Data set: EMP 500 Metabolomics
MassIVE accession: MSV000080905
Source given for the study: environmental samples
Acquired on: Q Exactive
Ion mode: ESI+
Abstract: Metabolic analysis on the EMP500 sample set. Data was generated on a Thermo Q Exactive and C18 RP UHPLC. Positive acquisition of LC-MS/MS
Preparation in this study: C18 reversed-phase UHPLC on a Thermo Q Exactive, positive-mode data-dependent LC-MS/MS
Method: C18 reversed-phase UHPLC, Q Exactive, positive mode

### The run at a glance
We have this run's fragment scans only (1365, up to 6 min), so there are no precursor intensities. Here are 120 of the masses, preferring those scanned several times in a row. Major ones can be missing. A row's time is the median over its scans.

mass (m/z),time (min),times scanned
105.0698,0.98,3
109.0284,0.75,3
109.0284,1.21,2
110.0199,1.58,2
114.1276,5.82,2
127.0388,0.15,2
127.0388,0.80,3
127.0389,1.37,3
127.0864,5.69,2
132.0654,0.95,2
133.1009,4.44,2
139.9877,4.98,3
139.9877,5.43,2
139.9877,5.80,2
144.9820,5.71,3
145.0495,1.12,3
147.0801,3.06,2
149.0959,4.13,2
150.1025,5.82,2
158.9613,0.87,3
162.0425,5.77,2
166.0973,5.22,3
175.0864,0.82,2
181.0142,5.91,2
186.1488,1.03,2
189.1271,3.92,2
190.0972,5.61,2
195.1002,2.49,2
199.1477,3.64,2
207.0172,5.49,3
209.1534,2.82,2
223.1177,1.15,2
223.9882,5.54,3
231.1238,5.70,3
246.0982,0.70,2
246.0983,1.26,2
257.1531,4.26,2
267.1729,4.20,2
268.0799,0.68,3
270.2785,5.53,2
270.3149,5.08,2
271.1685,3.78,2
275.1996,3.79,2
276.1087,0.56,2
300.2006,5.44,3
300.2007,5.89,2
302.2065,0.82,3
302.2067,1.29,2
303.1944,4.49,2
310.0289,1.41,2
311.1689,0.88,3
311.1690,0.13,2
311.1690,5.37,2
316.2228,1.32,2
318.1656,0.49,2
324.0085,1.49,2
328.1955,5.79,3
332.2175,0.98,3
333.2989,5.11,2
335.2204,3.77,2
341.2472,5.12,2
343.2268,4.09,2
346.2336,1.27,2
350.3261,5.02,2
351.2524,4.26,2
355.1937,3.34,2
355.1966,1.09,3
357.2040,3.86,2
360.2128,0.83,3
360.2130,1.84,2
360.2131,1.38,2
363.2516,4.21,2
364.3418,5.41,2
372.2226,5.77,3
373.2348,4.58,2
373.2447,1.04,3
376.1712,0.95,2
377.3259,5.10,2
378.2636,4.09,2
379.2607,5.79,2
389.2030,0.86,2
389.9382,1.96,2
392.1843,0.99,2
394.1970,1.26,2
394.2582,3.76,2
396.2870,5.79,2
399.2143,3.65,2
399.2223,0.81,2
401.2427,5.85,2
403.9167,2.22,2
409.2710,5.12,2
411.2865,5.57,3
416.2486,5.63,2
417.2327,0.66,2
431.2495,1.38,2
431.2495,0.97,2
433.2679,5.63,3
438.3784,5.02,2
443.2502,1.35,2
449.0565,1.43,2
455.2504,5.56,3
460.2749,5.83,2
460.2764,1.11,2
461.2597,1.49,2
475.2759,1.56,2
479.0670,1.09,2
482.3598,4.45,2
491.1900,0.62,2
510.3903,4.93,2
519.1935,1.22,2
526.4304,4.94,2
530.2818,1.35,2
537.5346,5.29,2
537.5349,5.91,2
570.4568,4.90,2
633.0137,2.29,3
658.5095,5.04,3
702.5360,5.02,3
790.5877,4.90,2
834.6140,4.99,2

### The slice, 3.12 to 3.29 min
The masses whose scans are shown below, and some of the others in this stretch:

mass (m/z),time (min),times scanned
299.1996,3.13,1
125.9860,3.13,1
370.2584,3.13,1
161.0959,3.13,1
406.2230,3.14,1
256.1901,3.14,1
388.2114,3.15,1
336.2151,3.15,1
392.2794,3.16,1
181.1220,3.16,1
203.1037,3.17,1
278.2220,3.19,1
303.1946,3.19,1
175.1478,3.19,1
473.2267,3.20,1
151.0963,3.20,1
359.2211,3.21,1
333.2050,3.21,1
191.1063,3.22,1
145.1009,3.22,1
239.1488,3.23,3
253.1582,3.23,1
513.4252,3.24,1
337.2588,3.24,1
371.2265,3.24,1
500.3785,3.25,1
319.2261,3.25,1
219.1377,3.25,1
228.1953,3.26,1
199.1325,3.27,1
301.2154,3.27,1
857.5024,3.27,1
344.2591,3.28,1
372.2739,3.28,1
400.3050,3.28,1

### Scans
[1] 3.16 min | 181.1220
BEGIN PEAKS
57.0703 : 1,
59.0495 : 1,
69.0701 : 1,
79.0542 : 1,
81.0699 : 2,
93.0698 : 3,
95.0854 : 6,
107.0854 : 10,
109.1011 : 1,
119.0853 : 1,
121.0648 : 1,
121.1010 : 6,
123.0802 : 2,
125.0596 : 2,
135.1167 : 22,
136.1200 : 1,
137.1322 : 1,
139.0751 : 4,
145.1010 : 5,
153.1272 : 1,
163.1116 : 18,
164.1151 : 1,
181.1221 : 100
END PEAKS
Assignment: Putatively Dihydroactinidiolide (C11H16O2, [M+H]+): CC1(C)CCCC2(C)OC(=O)C=C12 No standard was run, so an isomer is possible. Class: Organoheterocyclic compounds > Benzofurans.
Peaks: 181.1221 precursor | 163.1116 C11H15O+ loss of H2O | 153.1272 C10H17O+ loss of CO | 145.1010 C11H13+ loss of 2 H2O | 139.0751 C8H11O2+ loss of C3H6 | 137.1322 C10H17+ loss of CO2 | 135.1167 C10H15+ loss of CH2O2 | 125.0596 C7H9O2+ loss of C4H8 | 123.0802 C8H11O+ loss of C3H6O | 121.1010 C9H13+ loss of C2H4O2 | 121.0648 C8H9O+ loss of C3H8O | 119.0853 C9H11+ loss of C2H6O2 | 109.1011 C8H13+ loss of C3H4O2 | 107.0854 C8H11+ loss of C3H6O2 | 95.0854 C7H11+ loss of C4H6O2 | 93.0698 C7H9+ loss of C4H8O2 | 81.0699 C6H9+ | 79.0542 C6H7+ | 69.0701 C5H9+ | 59.0495 C3H7O+ | 57.0703 C4H9+

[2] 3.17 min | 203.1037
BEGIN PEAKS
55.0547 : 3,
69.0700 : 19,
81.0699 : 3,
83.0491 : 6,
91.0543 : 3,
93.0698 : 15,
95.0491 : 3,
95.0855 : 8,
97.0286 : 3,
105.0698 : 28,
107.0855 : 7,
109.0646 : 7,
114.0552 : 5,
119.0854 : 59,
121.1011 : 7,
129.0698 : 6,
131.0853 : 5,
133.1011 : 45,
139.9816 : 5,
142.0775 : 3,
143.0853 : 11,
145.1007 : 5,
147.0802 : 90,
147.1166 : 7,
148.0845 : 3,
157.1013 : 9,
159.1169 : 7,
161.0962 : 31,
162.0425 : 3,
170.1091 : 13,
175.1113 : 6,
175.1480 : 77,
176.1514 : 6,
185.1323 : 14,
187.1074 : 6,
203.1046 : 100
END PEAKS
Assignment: Appears at about the same time as scan 1, and the two masses fit one molecule, C11H16O2, as [M+H]+ there and [M+Na]+ here. The ion is then C11H16NaO2+.
Peaks: 203.1046 precursor | 161.0962 C11H13O+ | 147.0802 C10H11O+ | 145.1007 C11H13+ | 143.0853 C11H11+ | 133.1011 C10H13+ loss of CH3NaO2 | 131.0853 C10H11+ | 129.0698 C10H9+ | 121.1011 C9H13+ loss of C2H3NaO2 | 119.0854 C9H11+ loss of C2H5NaO2 | 109.0646 C7H9O+ loss of C4H7NaO | 107.0855 C8H11+ loss of C3H5NaO2 | 105.0698 C8H9+ loss of C3H7NaO2 | 95.0855 C7H11+ | 93.0698 C7H9+ | 83.0491 C5H7O+ | 69.0700 C5H9+

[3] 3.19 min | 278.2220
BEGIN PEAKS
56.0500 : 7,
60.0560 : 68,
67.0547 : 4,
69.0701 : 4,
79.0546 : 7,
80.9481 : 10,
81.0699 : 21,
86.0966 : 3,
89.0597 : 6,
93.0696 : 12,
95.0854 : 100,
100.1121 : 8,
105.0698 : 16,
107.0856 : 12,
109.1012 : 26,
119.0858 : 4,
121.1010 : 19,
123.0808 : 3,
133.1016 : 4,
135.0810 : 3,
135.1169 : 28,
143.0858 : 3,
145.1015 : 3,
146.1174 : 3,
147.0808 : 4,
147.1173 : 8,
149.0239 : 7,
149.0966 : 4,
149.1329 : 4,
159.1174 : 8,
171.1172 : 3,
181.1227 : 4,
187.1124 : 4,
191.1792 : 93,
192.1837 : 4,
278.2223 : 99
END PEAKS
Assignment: Low-mass fragments fit 159.1174 C12H15+, 147.1173 C11H15+, 135.1169 C10H15+, 121.1010 C9H13+, 109.1012 C8H13+, 107.0856 C8H11+, 105.0698 C8H9+, 100.1121 C6H14N+, 95.0854 C7H11+, 93.0696 C7H9+, 81.0699 C6H9+, 79.0546 C6H7+, 56.0500 C3H6N+. Candidate ion formulas, none certain: C16H28N3O+ 0.28. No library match.

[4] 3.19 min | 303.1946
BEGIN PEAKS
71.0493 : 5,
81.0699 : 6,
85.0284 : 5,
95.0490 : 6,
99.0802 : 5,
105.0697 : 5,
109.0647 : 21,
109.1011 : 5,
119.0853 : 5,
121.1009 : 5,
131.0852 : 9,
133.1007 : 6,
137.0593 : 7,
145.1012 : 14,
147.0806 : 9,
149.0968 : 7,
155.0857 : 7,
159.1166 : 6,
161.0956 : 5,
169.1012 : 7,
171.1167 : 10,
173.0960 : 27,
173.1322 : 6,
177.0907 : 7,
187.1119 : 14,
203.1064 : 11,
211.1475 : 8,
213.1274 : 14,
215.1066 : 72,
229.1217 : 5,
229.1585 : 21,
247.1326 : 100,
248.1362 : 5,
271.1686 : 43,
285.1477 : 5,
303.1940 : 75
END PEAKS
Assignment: Likely formula C19H26O3 ([M+H]+, ion C19H27O3+). (p = 0.85).
Peaks: 303.1940 precursor | 271.1686 C18H23O2+ loss of CH4O | 247.1326 C15H19O3+ loss of C4H8 | 229.1585 C16H21O+ loss of C3H6O2 | 229.1217 C15H17O2+ loss of C4H10O | 215.1066 C14H15O2+ loss of C5H12O | 213.1274 C15H17O+ loss of C4H10O2 | 211.1475 C16H19+ loss of C3H8O3 | 203.1064 C13H15O2+ | 187.1119 C13H15O+ | 177.0907 C11H13O2+ | 173.1322 C13H17+ | 173.0960 C12H13O+ | 171.1167 C13H15+ | 169.1012 C13H13+ | 161.0956 C11H13O+ | 159.1166 C12H15+ | 155.0857 C12H11+ | 149.0968 C10H13O+ | 147.0806 C10H11O+ | 145.1012 C11H13+ | 137.0593 C8H9O2+ | 133.1007 C10H13+ | 131.0852 C10H11+ | 121.1009 C9H13+ | 119.0853 C9H11+ | 109.1011 C8H13+ | 109.0647 C7H9O+ | 105.0697 C8H9+ | 99.0802 C6H11O+ | 95.0490 C6H7O+ | 85.0284 C4H5O2+ | 81.0699 C6H9+ | 71.0493 C4H7O+

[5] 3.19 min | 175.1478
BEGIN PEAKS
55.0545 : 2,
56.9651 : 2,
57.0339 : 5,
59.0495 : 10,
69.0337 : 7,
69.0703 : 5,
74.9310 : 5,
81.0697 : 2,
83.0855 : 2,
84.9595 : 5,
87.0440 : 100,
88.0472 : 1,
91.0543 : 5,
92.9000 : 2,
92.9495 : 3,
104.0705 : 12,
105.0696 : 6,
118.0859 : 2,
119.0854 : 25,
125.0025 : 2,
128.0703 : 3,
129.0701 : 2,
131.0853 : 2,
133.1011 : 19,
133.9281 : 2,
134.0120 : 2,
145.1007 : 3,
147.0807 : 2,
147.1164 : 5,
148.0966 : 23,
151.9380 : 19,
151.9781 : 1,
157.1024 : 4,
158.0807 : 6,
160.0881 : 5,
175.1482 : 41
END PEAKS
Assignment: Best ion formula, uncertain: C13H19+. A better scan would help confirm this. Much of the strong signal is not assigned to this ion.

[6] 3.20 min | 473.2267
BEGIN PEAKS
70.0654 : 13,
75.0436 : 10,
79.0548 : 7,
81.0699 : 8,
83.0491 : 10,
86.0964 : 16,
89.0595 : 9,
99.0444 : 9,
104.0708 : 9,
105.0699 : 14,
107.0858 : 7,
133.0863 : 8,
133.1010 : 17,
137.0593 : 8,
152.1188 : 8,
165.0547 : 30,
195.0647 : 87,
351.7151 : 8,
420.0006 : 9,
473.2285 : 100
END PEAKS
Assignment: Low-mass fragments fit 133.1010 C10H13+, 133.0863 C6H13O3+, 107.0858 C8H11+, 105.0699 C8H9+, 104.0708 C4H10NO2+, 99.0444 C5H7O2+, 89.0595 C4H9O2+, 86.0964 C5H12N+, 81.0699 C6H9+, 79.0548 C6H7+, 75.0436 C3H7O2+, 70.0654 C4H8N+. Candidate ion formulas, none certain: C25H33N2O7+ 0.19. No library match.

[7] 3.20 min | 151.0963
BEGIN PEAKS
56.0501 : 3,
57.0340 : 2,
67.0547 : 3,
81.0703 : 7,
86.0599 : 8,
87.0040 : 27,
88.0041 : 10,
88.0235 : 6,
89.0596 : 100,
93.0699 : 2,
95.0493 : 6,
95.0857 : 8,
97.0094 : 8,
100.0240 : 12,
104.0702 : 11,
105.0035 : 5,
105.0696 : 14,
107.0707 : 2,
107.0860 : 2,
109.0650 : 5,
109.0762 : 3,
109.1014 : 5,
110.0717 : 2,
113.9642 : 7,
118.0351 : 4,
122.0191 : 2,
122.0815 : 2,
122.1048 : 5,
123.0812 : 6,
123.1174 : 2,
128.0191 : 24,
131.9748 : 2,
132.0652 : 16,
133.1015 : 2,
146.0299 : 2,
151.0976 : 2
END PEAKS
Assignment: Tentatively Triethylene glycol, OCCOCCOCCO (C6H14O4, [M+H]+).

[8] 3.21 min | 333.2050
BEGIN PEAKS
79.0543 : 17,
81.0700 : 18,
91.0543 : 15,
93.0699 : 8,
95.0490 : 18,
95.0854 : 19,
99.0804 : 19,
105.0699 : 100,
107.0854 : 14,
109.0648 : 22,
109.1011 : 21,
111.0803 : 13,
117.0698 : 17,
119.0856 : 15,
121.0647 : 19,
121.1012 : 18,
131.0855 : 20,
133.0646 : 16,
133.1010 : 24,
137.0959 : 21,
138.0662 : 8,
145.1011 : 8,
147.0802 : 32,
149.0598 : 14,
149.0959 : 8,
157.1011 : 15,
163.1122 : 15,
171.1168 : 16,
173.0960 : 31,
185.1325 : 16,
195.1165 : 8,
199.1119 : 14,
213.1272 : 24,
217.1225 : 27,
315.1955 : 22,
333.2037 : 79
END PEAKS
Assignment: Likely formula C20H28O4 ([M+H]+, ion C20H29O4+). (p = 0.84).
Peaks: 333.2037 precursor | 315.1955 C20H27O3+ loss of H2O | 217.1225 C14H17O2+ | 213.1272 C15H17O+ | 199.1119 C14H15O+ | 185.1325 C14H17+ | 173.0960 C12H13O+ | 171.1168 C13H15+ | 163.1122 C11H15O+ | 157.1011 C12H13+ | 149.0959 C10H13O+ | 149.0598 C9H9O2+ | 147.0802 C10H11O+ | 145.1011 C11H13+ | 137.0959 C9H13O+ | 133.1010 C10H13+ | 133.0646 C9H9O+ | 131.0855 C10H11+ | 121.1012 C9H13+ | 121.0647 C8H9O+ | 119.0856 C9H11+ | 117.0698 C9H9+ | 111.0803 C7H11O+ | 109.1011 C8H13+ | 109.0648 C7H9O+ | 107.0854 C8H11+ | 105.0699 C8H9+ | 99.0804 C6H11O+ | 95.0854 C7H11+ | 95.0490 C6H7O+ | 93.0699 C7H9+ | 91.0543 C7H7+ | 81.0700 C6H9+ | 79.0543 C6H7+

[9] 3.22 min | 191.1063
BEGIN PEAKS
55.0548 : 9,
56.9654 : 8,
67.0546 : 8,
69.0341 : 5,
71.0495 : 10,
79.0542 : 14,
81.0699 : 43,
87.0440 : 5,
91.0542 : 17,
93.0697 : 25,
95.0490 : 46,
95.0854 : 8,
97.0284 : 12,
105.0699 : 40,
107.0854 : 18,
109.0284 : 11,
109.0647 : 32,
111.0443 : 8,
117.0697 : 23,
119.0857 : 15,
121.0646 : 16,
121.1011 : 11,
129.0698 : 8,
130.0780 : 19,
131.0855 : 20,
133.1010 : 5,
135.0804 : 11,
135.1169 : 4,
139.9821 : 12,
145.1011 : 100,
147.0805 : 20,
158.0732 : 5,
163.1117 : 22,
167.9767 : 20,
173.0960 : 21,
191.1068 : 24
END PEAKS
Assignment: Tentatively CCC=Cc1oc(O)c2c1CCC=C2 (C12H14O2, [M+H]+). (p = 0.70).
Possible structures for C12H14O2 [M+H]+ (probability): CCC=Cc1oc(O)c2c1CCC=C2, p=0.70 | other, p=0.30
Peaks: 191.1068 precursor | 173.0960 C12H13O+ loss of H2O | 163.1117 C11H15O+ loss of CO | 147.0805 C10H11O+ loss of C2H4O | 145.1011 C11H13+ loss of CH2O2 | 135.1169 C10H15+ loss of C2O2 | 135.0804 C9H11O+ loss of C3H4O | 133.1010 C10H13+ loss of C2H2O2 | 131.0855 C10H11+ loss of C2H4O2 | 130.0780 C10H10+• | 129.0698 C10H9+ loss of C2H6O2 | 121.1011 C9H13+ loss of C3H2O2 | 121.0646 C8H9O+ loss of C4H6O | 119.0857 C9H11+ loss of C3H4O2 | 117.0697 C9H9+ loss of C3H6O2 | 111.0443 C6H7O2+ loss of C6H8 | 109.0647 C7H9O+ loss of C5H6O | 109.0284 C6H5O2+ loss of C6H10 | 107.0854 C8H11+ loss of C4H4O2 | 105.0699 C8H9+ loss of C4H6O2 | 97.0284 C5H5O2+ loss of C7H10 | 95.0854 C7H11+ loss of C5H4O2 | 95.0490 C6H7O+ loss of C6H8O | 93.0697 C7H9+ loss of C5H6O2 | 91.0542 C7H7+ | 87.0440 C4H7O2+ | 81.0699 C6H9+ | 79.0542 C6H7+ | 71.0495 C4H7O+ | 69.0341 C4H5O+ | 67.0546 C5H7+ | 55.0548 C4H7+

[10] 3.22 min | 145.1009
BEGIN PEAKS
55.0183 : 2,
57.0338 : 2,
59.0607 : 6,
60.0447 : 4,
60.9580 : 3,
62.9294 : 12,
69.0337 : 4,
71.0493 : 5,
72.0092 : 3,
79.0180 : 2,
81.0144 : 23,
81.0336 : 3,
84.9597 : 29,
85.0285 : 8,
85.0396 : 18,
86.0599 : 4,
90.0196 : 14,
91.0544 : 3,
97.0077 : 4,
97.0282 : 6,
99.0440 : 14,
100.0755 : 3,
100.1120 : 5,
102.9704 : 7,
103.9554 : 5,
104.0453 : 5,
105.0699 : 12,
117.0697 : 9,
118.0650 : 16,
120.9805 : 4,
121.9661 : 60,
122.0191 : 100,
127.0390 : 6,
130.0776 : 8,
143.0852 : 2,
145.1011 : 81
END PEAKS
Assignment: Ion formula C11H13+; adduct and structure open. Possibly formed in the source. Much of the strong signal is not assigned to this ion.

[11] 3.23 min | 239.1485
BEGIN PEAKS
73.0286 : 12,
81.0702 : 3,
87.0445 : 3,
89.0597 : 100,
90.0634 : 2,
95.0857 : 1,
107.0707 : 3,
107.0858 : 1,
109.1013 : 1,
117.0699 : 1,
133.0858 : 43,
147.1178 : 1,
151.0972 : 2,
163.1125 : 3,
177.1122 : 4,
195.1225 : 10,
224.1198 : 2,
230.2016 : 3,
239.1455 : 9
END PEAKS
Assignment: Ion formula C10H23O6+; adduct and structure open. (p = 1.00). Likely class: Organooxygen compounds. Possibly formed in the source.
Peaks: 195.1225 C8H19O5+ loss of C2H4O | 133.0858 C6H13O3+ | 89.0597 C4H9O2+ | 73.0286 C3H5O2+

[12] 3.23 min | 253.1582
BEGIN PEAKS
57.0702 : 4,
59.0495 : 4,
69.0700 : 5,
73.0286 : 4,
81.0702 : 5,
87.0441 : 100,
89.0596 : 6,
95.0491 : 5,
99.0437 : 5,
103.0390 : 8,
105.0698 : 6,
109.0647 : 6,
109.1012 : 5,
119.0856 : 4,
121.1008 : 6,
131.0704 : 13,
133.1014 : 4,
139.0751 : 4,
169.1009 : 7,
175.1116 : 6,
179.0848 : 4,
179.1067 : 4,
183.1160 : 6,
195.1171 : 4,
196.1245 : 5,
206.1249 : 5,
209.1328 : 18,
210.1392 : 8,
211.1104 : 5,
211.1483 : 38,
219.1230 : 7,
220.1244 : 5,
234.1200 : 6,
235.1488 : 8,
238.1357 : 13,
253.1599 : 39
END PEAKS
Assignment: Ion formula C18H21O+; adduct and structure open.

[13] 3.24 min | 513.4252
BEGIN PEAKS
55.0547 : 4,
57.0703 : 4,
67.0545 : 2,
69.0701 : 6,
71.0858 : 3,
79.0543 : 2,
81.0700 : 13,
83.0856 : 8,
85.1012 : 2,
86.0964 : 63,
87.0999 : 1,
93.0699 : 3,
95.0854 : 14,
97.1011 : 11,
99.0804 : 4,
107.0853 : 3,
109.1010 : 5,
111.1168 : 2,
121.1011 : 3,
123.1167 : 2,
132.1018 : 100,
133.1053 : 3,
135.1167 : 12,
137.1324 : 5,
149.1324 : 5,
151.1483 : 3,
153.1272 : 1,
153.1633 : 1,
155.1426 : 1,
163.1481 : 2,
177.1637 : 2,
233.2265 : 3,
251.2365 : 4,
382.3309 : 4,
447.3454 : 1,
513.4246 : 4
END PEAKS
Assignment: Likely formula C29H56N2O5 ([M+H]+, ion C29H57N2O5+). (p = 0.82). Likely class: Carboxylic acids and derivatives.
Peaks: 513.4246 precursor | 149.1324 C11H17+ | 137.1324 C10H17+ | 135.1167 C10H15+ | 132.1018 C6H14NO2+ | 109.1010 C8H13+ | 97.1011 C7H13+ | 95.0854 C7H11+ | 86.0964 C5H12N+ | 83.0856 C6H11+ | 81.0700 C6H9+ | 69.0701 C5H9+ | 55.0547 C4H7+

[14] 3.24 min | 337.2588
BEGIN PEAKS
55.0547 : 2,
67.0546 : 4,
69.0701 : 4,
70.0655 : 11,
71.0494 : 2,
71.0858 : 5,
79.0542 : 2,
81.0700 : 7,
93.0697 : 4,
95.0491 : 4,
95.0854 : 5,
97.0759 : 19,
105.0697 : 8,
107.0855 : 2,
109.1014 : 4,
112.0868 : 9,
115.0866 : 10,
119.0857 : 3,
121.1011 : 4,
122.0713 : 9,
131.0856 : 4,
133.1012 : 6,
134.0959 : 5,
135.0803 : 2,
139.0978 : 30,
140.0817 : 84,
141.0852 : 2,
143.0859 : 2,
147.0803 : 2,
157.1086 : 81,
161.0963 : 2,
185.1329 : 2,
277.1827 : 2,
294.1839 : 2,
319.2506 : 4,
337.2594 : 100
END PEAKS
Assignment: Best ion formula, uncertain: C18H33N4O2+. (p = 0.64).
Peaks: 337.2594 precursor | 319.2506 C18H31N4O+ loss of H2O | 157.1086 C6H13N4O+ | 140.0817 C6H10N3O+ | 139.0978 C6H11N4+ | 134.0959 C9H12N+ | 133.1012 C10H13+ | 131.0856 C10H11+ | 122.0713 C6H8N3+ | 121.1011 C9H13+ | 119.0857 C9H11+ | 115.0866 C5H11N2O+ | 112.0868 C5H10N3+ | 109.1014 C8H13+ | 105.0697 C8H9+ | 97.0759 C5H9N2+ | 95.0854 C7H11+ | 95.0491 C6H7O+ | 93.0697 C7H9+ | 81.0700 C6H9+ | 71.0858 C5H11+ | 70.0655 C4H8N+ | 69.0701 C5H9+ | 67.0546 C5H7+

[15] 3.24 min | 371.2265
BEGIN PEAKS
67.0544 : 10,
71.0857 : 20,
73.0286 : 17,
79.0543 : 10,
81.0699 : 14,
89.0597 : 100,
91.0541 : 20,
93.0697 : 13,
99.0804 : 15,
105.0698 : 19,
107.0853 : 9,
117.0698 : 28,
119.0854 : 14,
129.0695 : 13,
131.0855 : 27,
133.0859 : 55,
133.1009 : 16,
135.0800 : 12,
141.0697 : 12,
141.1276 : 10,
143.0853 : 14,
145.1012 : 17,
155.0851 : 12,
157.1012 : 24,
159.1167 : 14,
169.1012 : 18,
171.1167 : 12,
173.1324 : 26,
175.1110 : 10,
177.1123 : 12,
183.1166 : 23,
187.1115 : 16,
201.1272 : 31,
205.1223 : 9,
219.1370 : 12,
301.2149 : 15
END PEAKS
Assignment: Tentatively Octaethylene glycol, OCCOCCOCCOCCOCCOCCOCCOCCO (C16H34O9, [M+H]+). A better scan would help confirm this. (p = 0.59).
Possible structures for C16H34O9 [M+H]+ (probability): Octaethylene glycol, OCCOCCOCCOCCOCCOCCOCCOCCO, p=0.59 | other, p=0.41
Peaks: 201.1272 C14H17O+ | 187.1115 C13H15O+ | 183.1166 C14H15+ | 177.1123 C8H17O4+ | 175.1110 C12H15O+ | 173.1324 C13H17+ | 171.1167 C13H15+ | 169.1012 C13H13+ | 159.1167 C12H15+ | 157.1012 C12H13+ | 155.0851 C12H11+ | 145.1012 C11H13+ | 143.0853 C11H11+ | 141.1276 C9H17O+ | 141.0697 C11H9+ | 135.0800 C9H11O+ | 133.1009 C10H13+ | 133.0859 C6H13O3+ | 131.0855 C10H11+ | 129.0695 C10H9+ | 119.0854 C9H11+ | 117.0698 C9H9+ | 107.0853 C8H11+ | 105.0698 C8H9+ | 99.0804 C6H11O+ | 93.0697 C7H9+ | 91.0541 C7H7+ | 89.0597 C4H9O2+ | 81.0699 C6H9+ | 79.0543 C6H7+ | 73.0286 C3H5O2+ | 71.0857 C5H11+ | 67.0544 C5H7+

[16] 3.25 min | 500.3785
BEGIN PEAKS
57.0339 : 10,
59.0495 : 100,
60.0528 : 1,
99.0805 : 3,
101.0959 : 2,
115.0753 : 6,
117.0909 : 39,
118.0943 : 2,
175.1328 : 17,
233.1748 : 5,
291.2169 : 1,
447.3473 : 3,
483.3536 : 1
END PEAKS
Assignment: Tentatively PPG (8), CC(O)COC(C)COC(C)COC(C)COC(C)COC(C)COC(C)COC(C)CO (C24H50O9, [M+NH4]+). (p = 0.63). Likely class: Organooxygen compounds.
Possible structures for C24H50O9 [M+NH4]+ (probability): PPG (8), CC(O)COC(C)COC(C)COC(C)COC(C)COC(C)COC(C)COC(C)CO, p=0.63 | CC(O)COC(C)COC(C)COC(C)COCC(C)OCC(C)OCC(C)OCC(C)O, p=0.06 | other, p=0.31
Peaks: 233.1748 C12H25O4+ | 175.1328 C9H19O3+ | 117.0909 C6H13O2+ | 115.0753 C6H11O2+ | 59.0495 C3H7O+ | 57.0339 C3H5O+

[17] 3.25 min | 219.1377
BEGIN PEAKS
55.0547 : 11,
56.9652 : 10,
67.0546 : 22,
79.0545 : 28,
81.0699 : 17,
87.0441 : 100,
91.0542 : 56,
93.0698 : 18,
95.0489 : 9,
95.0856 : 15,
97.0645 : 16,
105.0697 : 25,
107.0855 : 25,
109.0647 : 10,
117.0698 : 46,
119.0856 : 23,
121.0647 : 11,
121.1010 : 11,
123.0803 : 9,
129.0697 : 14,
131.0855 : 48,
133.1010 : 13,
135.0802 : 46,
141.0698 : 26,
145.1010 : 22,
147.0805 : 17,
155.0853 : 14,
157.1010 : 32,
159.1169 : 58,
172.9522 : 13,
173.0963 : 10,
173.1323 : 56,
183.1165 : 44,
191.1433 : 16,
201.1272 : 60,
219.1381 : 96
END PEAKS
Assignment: Ion formula C14H19O2+; adduct and structure open. (p = 1.00).
Peaks: 219.1381 precursor | 201.1272 C14H17O+ loss of H2O | 191.1433 C13H19O+ loss of CO | 183.1165 C14H15+ loss of 2 H2O | 173.1323 C13H17+ loss of CH2O2 | 173.0963 C12H13O+ loss of C2H6O | 159.1169 C12H15+ loss of C2H4O2 | 157.1010 C12H13+ loss of C2H6O2 | 155.0853 C12H11+ | 147.0805 C10H11O+ loss of C4H8O | 145.1010 C11H13+ loss of C3H6O2 | 141.0698 C11H9+ | 135.0802 C9H11O+ loss of C5H8O | 133.1010 C10H13+ loss of C4H6O2 | 131.0855 C10H11+ loss of C4H8O2 | 129.0697 C10H9+ loss of C4H10O2 | 123.0803 C8H11O+ loss of C6H8O | 121.1010 C9H13+ loss of C5H6O2 | 121.0647 C8H9O+ loss of C6H10O | 119.0856 C9H11+ | 117.0698 C9H9+ | 109.0647 C7H9O+ | 107.0855 C8H11+ | 105.0697 C8H9+ | 97.0645 C6H9O+ | 95.0856 C7H11+ | 95.0489 C6H7O+ | 93.0698 C7H9+ | 91.0542 C7H7+ | 87.0441 C4H7O2+ | 81.0699 C6H9+ | 79.0545 C6H7+ | 67.0546 C5H7+ | 55.0547 C4H7+

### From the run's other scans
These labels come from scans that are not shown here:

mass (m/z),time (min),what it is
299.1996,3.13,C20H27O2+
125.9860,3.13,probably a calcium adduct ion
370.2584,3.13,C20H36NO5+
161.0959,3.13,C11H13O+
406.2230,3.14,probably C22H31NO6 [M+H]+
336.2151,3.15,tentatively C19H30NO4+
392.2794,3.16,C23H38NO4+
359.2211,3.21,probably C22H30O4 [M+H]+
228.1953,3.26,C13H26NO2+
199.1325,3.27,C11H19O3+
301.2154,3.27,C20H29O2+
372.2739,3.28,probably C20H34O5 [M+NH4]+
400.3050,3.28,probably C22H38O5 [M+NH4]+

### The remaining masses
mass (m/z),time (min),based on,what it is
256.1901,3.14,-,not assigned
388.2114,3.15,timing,probably [M+H-H2O]+ of the molecule that gives 406.2230 (C22H31NO6)
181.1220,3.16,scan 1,"putatively Dihydroactinidiolide, C11H16O2 [M+H]+"
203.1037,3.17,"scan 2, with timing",probably [M+Na]+ of the molecule that gives 181.1220 (putatively Dihydroactinidiolide)
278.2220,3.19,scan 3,not assigned
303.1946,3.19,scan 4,probably C19H26O3 [M+H]+
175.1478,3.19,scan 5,tentatively C13H19+ (the spectrum may be mixed)
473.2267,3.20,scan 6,not assigned
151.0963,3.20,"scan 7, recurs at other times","tentatively Triethylene glycol, C6H14O4 [M+H]+, usually a lab contaminant (perhaps background, or a peak's tail)"
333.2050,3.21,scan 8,probably C20H28O4 [M+H]+
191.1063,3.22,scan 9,"tentatively CCC=Cc1oc(O)c2c1CCC=C2, C12H14O2 [M+H]+"
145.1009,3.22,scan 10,probably C11H13+ (the spectrum may be mixed)
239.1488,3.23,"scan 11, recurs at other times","C10H23O6+ (perhaps background, or a peak's tail)"
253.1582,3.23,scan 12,probably C18H21O+
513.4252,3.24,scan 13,probably C29H56N2O5 [M+H]+
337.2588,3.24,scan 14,tentatively C18H33N4O2+
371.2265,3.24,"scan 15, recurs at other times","tentatively Octaethylene glycol, C16H34O9 [M+H]+, usually a lab contaminant (perhaps background, or a peak's tail)"
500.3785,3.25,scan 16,"tentatively PPG (8), C24H50O9 [M+NH4]+, usually a lab contaminant"
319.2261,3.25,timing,probably [M+H-2H2O]+ of the molecule that gives 372.2739 (C20H34O5)
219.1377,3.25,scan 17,C14H19O2+
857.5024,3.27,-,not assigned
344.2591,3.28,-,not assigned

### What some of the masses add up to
- At 3.14 min, 2 masses probably come from one molecule, C22H31NO6: 406.2230 [M+H]+ and 388.2114 [M+H-H2O]+.
- At 3.16 min, 2 masses probably come from one molecule, putatively Dihydroactinidiolide (C11H16O2): 181.1220 [M+H]+ and 203.1037 [M+Na]+.
- At 3.28 min, 2 masses probably come from one molecule, C20H34O5: 372.2739 [M+NH4]+ and 319.2261 [M+H-2H2O]+.